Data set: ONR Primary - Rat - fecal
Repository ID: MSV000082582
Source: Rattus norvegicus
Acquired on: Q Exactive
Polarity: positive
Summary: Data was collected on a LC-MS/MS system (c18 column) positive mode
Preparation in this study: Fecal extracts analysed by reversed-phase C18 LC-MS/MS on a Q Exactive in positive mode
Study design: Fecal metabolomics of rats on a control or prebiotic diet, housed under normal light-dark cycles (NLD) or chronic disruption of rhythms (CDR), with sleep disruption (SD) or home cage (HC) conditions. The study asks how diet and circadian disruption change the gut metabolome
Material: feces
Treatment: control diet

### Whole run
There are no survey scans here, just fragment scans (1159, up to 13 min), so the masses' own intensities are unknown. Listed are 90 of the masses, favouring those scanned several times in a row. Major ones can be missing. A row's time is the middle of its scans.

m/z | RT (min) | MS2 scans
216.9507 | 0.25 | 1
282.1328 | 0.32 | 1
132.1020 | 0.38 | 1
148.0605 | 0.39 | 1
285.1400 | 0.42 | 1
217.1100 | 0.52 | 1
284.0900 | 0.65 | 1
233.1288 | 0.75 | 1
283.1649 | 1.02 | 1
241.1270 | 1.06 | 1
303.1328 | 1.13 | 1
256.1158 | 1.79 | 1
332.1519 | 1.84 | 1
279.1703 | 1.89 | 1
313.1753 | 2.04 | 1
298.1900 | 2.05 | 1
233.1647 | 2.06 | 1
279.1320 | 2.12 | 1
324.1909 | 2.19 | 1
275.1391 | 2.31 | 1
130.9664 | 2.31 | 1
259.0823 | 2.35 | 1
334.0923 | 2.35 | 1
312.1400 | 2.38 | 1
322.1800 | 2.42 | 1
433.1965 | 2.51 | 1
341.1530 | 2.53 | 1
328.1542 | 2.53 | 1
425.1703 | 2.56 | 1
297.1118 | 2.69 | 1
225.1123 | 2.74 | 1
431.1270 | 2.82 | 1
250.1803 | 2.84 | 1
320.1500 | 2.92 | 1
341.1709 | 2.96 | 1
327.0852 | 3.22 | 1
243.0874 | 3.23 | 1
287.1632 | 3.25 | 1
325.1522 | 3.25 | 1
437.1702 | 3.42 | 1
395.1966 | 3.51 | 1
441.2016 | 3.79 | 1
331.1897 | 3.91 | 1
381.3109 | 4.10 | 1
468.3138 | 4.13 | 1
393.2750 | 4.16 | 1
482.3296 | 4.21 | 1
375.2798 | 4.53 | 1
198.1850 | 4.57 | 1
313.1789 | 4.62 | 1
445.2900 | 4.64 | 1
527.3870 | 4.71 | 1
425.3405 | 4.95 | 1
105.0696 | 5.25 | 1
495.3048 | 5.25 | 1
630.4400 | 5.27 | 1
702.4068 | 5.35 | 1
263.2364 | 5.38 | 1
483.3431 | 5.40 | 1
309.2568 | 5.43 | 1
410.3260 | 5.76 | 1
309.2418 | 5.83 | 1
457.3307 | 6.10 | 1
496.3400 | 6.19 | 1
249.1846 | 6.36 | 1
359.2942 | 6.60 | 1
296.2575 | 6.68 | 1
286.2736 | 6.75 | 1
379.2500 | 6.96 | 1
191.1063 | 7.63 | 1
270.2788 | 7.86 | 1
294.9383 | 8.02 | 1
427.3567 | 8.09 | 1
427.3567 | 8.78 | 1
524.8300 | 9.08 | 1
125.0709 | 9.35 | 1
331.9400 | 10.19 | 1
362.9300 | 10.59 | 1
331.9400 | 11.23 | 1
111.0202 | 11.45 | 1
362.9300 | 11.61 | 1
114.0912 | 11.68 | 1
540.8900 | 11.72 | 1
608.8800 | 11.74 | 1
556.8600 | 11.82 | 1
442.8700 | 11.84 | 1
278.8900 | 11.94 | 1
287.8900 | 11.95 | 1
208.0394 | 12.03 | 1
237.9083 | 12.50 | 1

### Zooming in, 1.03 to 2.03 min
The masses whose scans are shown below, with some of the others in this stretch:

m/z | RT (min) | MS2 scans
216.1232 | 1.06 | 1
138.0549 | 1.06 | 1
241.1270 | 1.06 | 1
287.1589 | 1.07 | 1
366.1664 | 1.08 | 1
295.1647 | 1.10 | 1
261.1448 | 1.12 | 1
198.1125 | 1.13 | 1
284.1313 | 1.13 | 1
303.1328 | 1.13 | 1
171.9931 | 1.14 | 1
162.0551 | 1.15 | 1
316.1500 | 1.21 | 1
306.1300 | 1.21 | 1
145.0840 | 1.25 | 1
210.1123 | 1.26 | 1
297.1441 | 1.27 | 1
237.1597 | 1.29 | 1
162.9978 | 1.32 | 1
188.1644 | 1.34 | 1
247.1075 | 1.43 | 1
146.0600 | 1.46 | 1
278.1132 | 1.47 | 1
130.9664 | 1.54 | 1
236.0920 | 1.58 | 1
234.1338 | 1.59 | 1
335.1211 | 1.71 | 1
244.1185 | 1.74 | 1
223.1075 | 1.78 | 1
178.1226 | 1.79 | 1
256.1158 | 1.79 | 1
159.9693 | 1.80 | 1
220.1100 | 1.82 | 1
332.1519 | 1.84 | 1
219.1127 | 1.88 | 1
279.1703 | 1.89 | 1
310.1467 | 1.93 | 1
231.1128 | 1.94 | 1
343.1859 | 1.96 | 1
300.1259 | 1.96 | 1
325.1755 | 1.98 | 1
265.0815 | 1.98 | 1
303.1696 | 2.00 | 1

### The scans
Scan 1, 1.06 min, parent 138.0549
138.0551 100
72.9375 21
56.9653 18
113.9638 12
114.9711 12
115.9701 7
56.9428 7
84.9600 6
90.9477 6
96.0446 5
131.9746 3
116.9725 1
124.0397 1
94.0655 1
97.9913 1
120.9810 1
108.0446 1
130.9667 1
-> Composition C7H8NO2+; not identified further.

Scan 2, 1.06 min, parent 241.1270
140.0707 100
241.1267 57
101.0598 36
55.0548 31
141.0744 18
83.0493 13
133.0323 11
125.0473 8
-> Tentative composition C12H18NO4+. What was isolated is the M+1 isotope of that ion.

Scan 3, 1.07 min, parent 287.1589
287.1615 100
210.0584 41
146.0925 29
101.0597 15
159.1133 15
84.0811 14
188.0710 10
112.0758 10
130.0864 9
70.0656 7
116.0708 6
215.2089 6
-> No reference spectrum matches. No confident formula. Mass differences fit C8H13NO5 to 84.0811. By mass alone: 130.0864 C6H12NO2+, 116.0708 C5H10NO2+, 112.0758 C6H10NO+, 84.0811 C5H10N+, 70.0656 C4H8N+.

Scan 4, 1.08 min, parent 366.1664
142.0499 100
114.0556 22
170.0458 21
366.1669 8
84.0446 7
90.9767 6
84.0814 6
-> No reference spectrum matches. Candidate ion formulas, none certain: C17H24N3O6+ 0.25; C15H29NO7P+ 0.10. By mass alone: 142.0499 C6H8NO3+, 114.0556 C5H8NO2+, 84.0814 C5H10N+, 84.0446 C4H6NO+.

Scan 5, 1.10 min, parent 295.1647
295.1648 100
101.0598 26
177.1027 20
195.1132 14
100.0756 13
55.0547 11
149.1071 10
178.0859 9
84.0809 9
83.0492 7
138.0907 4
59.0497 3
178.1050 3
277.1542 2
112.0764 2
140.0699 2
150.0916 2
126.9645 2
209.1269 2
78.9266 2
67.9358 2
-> Composition C15H23N2O4+; not identified further.
Peaks:
- 55.0547 = C4H7+
- 59.0497 = C3H7O+
- 83.0492 = C5H7O+
- 84.0809 = C5H10N+
- 100.0756 = C5H10NO+
- 101.0598 = C5H9O2+
- 112.0764 = C6H10NO+
- 138.0907 = C8H12NO+
- 140.0699 = C7H10NO2+
- 149.1071 = C9H13N2+
- 150.0916 = C9H12NO+
- 177.1027 = C10H13N2O+
- 178.0859 = C10H12NO2+
- 195.1132 = C10H15N2O2+
- 277.1542 = C15H21N2O3+ loss of H2O
- 295.1648 = C15H23N2O4+ (precursor)

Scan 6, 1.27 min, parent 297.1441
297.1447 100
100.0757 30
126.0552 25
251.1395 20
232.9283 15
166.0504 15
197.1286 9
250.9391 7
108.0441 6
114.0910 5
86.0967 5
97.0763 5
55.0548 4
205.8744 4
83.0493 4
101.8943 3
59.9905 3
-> Tentative composition C14H21N2O5+.
Peaks:
- 55.0548 = C4H7+
- 83.0493 = C5H7O+
- 86.0967 = C5H12N+
- 97.0763 = C5H9N2+
- 100.0757 = C5H10NO+
- 108.0441 = C6H6NO+
- 114.0910 = C6H12NO+
- 126.0552 = C6H8NO2+
- 166.0504 = C8H8NO3+
- 197.1286 = C10H17N2O2+
- 251.1395 = C13H19N2O3+ loss of CH2O2
- 297.1447 = C14H21N2O5+ (precursor)

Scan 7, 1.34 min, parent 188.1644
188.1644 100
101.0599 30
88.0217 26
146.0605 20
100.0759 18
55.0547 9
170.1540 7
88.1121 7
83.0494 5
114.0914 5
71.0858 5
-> Ion C10H22NO2+, likely [M+H]+ of C10H21NO2; structure open.
Peaks:
- 55.0547 = C4H7+
- 71.0858 = C5H11+
- 83.0494 = C5H7O+
- 88.1121 = C5H14N+
- 100.0759 = C5H10NO+ loss of C5H12O
- 101.0599 = C5H9O2+ loss of C5H13N
- 114.0914 = C6H12NO+ loss of C4H10O
- 170.1540 = C10H20NO+ loss of H2O
- 188.1644 = C10H22NO2+ (precursor)

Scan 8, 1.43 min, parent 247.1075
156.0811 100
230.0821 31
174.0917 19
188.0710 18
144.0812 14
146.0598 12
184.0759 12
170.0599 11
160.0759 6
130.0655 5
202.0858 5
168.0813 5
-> Ion C13H15N2O3+, likely [M+H]+ of C13H14N2O3; structure open.
Peaks:
- 130.0655 = C9H8N+
- 144.0812 = C10H10N+
- 146.0598 = C9H8NO+
- 156.0811 = C11H10N+ loss of C2H5NO3
- 160.0759 = C10H10NO+ loss of C3H5NO2
- 168.0813 = C12H10N+ loss of CH5NO3
- 170.0599 = C11H8NO+ loss of C2H7NO2
- 174.0917 = C11H12NO+ loss of C2H3NO2
- 184.0759 = C12H10NO+ loss of CH5NO2
- 188.0710 = C11H10NO2+ loss of C2H5NO
- 202.0858 = C12H12NO2+ loss of CH3NO
- 230.0821 = C13H12NO3+ loss of NH3
Chance of each structure for C13H14N2O3 [M+H]+:
- O=C(O)C1Cc2c([nH]c3ccccc23)C(CO)N1, p=0.43
- 2-amino-5-(1H-indol-3-yl)-4-oxopentanoic acid, NC(CC(=O)Cc1c[nH]c2ccccc12)C(=O)O, p=0.04
- none of these, p=0.53

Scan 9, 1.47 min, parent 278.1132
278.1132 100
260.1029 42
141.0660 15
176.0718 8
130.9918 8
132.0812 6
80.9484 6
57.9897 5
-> Ion C13H16N3O4+, likely [M+H]+ of C13H15N3O4; structure open.
Peaks:
- 132.0812 = C9H10N+
- 141.0660 = C6H9N2O2+
- 176.0718 = C10H10NO2+
- 260.1029 = C13H14N3O3+ loss of H2O
- 278.1132 = C13H16N3O4+ (precursor)

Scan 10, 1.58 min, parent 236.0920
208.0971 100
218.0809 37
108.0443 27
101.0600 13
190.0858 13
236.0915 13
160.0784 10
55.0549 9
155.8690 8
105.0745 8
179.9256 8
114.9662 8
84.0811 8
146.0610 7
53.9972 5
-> Composition C12H14NO4+; not identified further.
Peaks:
- 53.9972 = C2NO+
- 55.0549 = C4H7+
- 84.0811 = C5H10N+
- 101.0600 = C5H9O2+
- 108.0443 = C6H6NO+
- 146.0610 = C9H8NO+ loss of C3H6O3
- 190.0858 = C11H12NO2+ loss of CH2O2
- 208.0971 = C11H14NO3+ loss of CO
- 218.0809 = C12H12NO3+ loss of H2O
- 236.0915 = C12H14NO4+ (precursor)

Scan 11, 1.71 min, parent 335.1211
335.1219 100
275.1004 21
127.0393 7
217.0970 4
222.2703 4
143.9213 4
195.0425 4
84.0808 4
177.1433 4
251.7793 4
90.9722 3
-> Composition C14H20N2NaO6+; not identified further. Another ion of the same compound would help confirm this.
Peaks:
- 84.0808 = C5H10N+
- 127.0393 = C6H7O3+
- 217.0970 = C12H13N2O2+
- 275.1004 = C12H16N2NaO4+ loss of C2H4O2
- 335.1219 = C14H20N2NaO6+ (precursor)

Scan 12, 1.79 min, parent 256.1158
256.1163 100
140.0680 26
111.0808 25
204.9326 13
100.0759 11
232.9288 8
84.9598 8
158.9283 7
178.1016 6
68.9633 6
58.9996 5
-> Tentative composition C10H19NNaO5+. Another ion of the same compound would help confirm this.
Peaks:
- 100.0759 = C5H10NO+
- 111.0808 = C7H11O+
- 140.0680 = C5H11NNaO2+
- 256.1163 = C10H19NNaO5+ (precursor)

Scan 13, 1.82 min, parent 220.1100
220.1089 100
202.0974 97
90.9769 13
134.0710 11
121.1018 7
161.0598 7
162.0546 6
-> Ion C11H14N3O2+, likely [M+H]+ of C11H13N3O2; structure open.
Peaks:
- 121.1018 = C9H13+ loss of C2HN3O2
- 134.0710 = C7H8N3+ loss of C4H6O2
- 161.0598 = C10H9O2+ loss of CH5N3
- 162.0546 = C9H8NO2+ loss of C2H6N2
- 202.0974 = C11H12N3O+ loss of H2O
- 220.1089 = C11H14N3O2+ (precursor)

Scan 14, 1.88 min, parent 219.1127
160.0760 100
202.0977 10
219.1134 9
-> Ion C12H15N2O2+, likely [M+H]+ of C12H14N2O2; structure open.
Peaks:
- 160.0760 = C10H10NO+ loss of C2H5NO
- 219.1134 = C12H15N2O2+ (precursor)
Chance of each structure for C12H14N2O2 [M+H]+:
- N-Acetylserotonin, CC(=O)NCCc1c[nH]c2ccc(O)cc12, p=0.18
- none of these, p=0.82

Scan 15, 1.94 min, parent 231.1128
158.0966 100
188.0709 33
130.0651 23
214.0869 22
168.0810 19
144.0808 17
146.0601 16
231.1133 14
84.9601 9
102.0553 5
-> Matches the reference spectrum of Tetrahydroharman-3-carboxylic acid. Formula C13H14N2O2, ion [M+H]+, structure O=C(O)C1Cc2c([nH]c3ccccc23)C(C)N1. Compound class: Harmala alkaloids.
Peaks:
- 102.0553 = C4H8NO2+
- 130.0651 = C9H8N+ indolylmethyl (quinolinium)
- 144.0808 = C10H10N+ loss of C3H5NO2
- 146.0601 = C9H8NO+ loss of C4H7NO
- 158.0966 = C11H12N+ loss of C2H3NO2
- 168.0810 = C12H10N+ loss of CH5NO2
- 188.0709 = C11H10NO2+ loss of C2H5N
- 214.0869 = C13H12NO2+ loss of NH3
- 231.1133 = C13H15N2O2+ (precursor)

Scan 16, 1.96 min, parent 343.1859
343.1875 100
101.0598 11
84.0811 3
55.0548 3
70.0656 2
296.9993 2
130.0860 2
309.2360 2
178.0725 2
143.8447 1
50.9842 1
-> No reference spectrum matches. Candidate ion formulas, none certain: C16H27N2O6+ 0.28. By mass alone: 84.0811 C5H10N+, 70.0656 C4H8N+, 55.0548 C4H7+.

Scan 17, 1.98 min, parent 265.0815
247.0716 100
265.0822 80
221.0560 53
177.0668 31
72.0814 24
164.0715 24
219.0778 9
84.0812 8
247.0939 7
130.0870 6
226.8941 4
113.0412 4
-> Tentative composition C12H13N2O5+.
Peaks:
- 164.0715 = C9H10NO2+
- 177.0668 = C9H9N2O2+ loss of C3H4O3
- 219.0778 = C11H11N2O3+ loss of CH2O2
- 221.0560 = C10H9N2O4+ loss of C2H4O
- 247.0716 = C12H11N2O4+ loss of H2O
- 265.0822 = C12H13N2O5+ (precursor)

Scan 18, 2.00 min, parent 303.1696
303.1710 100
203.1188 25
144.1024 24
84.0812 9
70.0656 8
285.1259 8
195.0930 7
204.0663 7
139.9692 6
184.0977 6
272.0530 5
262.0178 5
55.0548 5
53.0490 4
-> Tentative composition C17H23N2O3+. Another ion of the same compound would help confirm this.
Peaks:
- 55.0548 = C4H7+
- 70.0656 = C4H8N+
- 84.0812 = C5H10N+
- 144.1024 = C7H14NO2+
- 184.0977 = C9H14NO3+
- 203.1188 = C12H15N2O+
- 204.0663 = C11H10NO3+ loss of C6H13N
- 303.1710 = C17H23N2O3+ (precursor)

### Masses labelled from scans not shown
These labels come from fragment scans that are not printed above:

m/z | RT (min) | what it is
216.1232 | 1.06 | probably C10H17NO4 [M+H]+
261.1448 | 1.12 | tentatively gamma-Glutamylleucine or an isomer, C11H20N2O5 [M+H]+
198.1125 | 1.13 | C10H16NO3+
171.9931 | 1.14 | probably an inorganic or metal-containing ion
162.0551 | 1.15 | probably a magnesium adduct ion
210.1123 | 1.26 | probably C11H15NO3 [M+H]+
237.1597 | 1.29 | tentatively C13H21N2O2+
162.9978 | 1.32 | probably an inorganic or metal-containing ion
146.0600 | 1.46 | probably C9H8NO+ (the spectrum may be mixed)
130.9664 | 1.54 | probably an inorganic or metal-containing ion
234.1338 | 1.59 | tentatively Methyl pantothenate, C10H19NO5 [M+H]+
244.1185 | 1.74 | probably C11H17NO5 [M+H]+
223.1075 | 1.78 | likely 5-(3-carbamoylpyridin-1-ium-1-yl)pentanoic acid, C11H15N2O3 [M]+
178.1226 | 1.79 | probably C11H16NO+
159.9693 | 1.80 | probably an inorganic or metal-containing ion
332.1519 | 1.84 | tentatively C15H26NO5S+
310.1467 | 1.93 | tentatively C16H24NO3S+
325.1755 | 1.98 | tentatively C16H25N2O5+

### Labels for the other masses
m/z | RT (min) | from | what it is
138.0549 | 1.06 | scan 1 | probably C7H8NO2+
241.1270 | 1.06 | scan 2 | perhaps an isotope peak of C12H18NO4+
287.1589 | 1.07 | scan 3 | unlabelled
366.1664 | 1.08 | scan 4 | unlabelled
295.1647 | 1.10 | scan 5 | C15H23N2O4+
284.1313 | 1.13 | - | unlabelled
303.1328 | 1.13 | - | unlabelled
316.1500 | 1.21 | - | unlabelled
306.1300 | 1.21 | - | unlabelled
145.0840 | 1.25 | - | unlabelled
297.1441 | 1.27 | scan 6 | tentatively C14H21N2O5+
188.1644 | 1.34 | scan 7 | probably C10H21NO2 [M+H]+
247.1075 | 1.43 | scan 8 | probably C13H14N2O3 [M+H]+
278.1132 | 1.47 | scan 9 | probably C13H15N3O4 [M+H]+
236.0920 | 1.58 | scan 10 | C12H14NO4+
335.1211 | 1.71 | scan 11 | probably C14H20N2NaO6+
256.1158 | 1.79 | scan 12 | tentatively C10H19NNaO5+
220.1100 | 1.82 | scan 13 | probably C11H13N3O2 [M+H]+
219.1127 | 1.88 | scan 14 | probably C12H14N2O2 [M+H]+
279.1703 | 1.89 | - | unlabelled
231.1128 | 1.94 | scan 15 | putatively Tetrahydroharman-3-carboxylic acid, C13H14N2O2 [M+H]+
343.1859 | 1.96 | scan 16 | unlabelled
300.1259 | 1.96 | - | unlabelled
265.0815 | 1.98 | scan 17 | tentatively C12H13N2O5+
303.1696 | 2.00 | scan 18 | tentatively C17H23N2O3+